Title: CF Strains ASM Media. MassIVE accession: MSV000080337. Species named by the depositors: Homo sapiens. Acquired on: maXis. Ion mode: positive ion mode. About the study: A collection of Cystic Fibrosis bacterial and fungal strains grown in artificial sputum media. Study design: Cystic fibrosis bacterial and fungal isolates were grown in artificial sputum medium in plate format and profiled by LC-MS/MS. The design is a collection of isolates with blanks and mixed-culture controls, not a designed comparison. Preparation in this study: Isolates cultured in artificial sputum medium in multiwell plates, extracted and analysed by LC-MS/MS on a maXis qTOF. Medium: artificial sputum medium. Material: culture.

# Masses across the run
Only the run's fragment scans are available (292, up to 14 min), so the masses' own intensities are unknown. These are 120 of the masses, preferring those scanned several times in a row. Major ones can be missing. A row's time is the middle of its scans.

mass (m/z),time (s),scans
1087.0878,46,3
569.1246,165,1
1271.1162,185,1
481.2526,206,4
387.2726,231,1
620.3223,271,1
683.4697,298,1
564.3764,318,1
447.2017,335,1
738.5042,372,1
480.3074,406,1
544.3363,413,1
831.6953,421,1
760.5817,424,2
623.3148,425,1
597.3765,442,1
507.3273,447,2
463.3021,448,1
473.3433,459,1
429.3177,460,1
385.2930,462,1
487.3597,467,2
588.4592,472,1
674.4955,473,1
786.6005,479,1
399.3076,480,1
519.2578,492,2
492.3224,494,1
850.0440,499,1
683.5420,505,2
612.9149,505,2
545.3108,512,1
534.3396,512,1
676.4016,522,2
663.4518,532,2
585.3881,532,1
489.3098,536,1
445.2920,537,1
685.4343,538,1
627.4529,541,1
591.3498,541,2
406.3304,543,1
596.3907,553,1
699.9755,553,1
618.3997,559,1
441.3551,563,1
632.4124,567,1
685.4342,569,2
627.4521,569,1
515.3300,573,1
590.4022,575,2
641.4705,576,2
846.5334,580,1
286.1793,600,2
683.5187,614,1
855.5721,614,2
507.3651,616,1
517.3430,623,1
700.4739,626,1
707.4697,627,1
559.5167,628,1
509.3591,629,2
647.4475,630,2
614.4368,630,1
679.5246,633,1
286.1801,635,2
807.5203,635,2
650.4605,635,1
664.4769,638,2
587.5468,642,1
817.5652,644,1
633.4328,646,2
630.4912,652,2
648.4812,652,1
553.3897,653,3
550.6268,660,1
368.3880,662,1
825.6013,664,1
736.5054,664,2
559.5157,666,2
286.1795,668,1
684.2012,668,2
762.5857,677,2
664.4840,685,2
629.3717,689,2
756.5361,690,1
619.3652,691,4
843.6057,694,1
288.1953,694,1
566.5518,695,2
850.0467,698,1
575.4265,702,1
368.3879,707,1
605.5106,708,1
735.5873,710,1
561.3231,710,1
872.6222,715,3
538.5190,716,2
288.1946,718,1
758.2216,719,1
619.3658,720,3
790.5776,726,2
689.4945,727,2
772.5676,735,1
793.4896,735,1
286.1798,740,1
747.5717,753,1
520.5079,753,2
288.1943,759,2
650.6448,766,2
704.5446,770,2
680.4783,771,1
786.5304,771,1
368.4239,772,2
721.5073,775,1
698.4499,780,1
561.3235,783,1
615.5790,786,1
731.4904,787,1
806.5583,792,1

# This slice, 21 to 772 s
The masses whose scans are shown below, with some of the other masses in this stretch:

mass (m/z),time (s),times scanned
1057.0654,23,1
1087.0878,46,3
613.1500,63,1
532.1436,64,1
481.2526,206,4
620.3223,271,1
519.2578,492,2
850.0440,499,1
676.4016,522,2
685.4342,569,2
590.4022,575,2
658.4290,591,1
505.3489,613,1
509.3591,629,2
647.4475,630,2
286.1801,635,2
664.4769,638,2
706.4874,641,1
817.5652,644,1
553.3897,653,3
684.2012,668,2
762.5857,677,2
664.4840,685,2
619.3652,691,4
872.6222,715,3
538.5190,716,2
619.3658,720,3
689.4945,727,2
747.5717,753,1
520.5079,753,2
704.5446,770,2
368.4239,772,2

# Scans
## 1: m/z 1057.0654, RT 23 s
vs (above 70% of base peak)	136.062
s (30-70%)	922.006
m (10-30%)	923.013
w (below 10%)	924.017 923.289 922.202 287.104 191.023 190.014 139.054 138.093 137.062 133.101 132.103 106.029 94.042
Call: Low-mass fragments fit 133.101 C10H13+, 132.103 C6H14NO2+.

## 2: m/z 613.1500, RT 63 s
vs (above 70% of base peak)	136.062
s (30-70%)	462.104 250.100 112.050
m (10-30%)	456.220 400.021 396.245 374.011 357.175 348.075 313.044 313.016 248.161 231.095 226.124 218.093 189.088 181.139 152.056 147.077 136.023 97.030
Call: C20H26N10O11P+; most likely C20H25N10O11P as [M+H]+. No structure assigned.
Peaks: m/z 112.050 C4H6N3O+ | m/z 147.077 C5H11N2O3+
Chance of each structure for C20H25N10O11P [M+H]+: Nc1nc2c(ncn2C2OC(COP(=O)(O)OC3C(CO)OC(n4cnc5c(N)ncnc54)C3O)C(O)C2O)c(=O)[nH]1 18% | Nc1nc2c(ncn2C2OC(CO)C(O)C2OP(=O)(O)OCC2OC(n3cnc4c(N)ncnc43)C(O)C2O)c(=O)[nH]1 10% | Nc1nc2c(ncn2C2OC(CO)C(OP(=O)(O)OCC3OC(n4cnc5c(N)ncnc54)C(O)C3O)C2O)c(=O)[nH]1 7% | Nc1nc2c(ncn2C2OC(COP(=O)(O)OCC3OC(n4cnc5c(N)ncnc54)C(O)C3O)C(O)C2O)c(=O)[nH]1 6% | other 59%

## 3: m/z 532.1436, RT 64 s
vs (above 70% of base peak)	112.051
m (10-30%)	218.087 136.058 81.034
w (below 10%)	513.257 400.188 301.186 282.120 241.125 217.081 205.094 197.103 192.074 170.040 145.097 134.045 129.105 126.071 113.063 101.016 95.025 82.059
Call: Best ion formula, uncertain: C19H27N5O11P+.
Peaks: m/z 81.034 C5H5O+ | m/z 145.097 C6H13N2O2+ | m/z 205.094 C6H13N4O4+ | m/z 217.081 C8H13N2O5+ | m/z 218.087 C6H12N5O4+

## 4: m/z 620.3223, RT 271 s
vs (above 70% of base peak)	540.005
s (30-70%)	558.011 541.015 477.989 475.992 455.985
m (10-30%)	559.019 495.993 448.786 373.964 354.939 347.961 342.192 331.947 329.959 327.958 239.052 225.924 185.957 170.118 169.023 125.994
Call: Low-mass fragments fit 169.023 C6H5N2O4+.

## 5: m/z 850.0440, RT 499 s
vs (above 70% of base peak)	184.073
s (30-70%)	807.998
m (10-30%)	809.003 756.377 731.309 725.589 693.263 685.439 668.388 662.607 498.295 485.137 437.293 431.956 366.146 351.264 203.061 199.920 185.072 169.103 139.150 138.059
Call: Mass differences fit C3H6 to 807.998.

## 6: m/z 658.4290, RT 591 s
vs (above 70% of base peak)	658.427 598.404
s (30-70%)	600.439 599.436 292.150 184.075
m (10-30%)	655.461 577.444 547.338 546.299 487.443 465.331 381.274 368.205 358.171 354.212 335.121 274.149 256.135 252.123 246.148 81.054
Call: Mass differences fit C2H4O2 to 598.404.

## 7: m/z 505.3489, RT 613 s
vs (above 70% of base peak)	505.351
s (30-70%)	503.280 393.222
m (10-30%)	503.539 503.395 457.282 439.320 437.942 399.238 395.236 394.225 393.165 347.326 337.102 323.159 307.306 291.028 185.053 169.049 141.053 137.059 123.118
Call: Best ion formula, uncertain: C30H49O6+. This scan alone may not settle the call. Much of the strong signal is not assigned to this ion.

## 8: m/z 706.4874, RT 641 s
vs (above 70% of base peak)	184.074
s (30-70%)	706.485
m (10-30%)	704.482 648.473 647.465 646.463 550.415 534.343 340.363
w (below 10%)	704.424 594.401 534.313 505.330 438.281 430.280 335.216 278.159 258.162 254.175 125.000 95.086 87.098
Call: Mass differences fit C2H4O2 to 646.463. Low-mass fragments fit 95.086 C7H11+.

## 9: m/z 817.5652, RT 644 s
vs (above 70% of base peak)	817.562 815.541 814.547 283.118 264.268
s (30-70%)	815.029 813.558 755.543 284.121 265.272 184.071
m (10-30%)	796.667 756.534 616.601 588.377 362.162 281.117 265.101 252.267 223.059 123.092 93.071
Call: Low-mass fragments fit 123.092 C7H11N2+, 93.071 C7H9+.

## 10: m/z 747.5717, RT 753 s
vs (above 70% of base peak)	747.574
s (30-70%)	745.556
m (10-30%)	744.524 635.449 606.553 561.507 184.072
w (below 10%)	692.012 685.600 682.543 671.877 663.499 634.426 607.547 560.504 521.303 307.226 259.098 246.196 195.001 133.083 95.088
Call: Mass differences fit C2H8NO4P to 606.553.

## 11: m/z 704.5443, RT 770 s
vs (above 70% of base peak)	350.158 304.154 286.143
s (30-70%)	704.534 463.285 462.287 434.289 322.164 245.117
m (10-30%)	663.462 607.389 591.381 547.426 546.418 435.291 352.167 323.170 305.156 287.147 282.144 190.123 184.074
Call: Ranked ion formulas (unconfirmed): C42H74NO7+ 0.47.

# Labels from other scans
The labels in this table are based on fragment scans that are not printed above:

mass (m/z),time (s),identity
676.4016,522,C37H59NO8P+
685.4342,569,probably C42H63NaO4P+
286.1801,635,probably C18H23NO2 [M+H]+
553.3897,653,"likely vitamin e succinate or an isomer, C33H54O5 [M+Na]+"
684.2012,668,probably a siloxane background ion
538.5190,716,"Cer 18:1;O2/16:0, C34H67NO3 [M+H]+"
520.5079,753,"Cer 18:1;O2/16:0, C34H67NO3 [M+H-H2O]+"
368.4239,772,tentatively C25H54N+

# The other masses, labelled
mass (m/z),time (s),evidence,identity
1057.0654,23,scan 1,unknown
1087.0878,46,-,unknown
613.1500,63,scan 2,probably C20H25N10O11P [M+H]+
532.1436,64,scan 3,tentatively C19H27N5O11P+
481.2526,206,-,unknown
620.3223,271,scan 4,unknown
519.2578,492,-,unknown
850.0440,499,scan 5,unknown
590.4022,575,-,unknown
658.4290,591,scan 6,unknown
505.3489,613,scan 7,tentatively C30H49O6+ (the spectrum may be mixed)
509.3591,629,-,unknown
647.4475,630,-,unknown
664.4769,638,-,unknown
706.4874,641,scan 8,unknown
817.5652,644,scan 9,unknown
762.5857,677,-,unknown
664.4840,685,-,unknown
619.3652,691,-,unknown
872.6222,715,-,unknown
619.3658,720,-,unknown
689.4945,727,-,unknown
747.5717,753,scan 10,unknown
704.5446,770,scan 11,unknown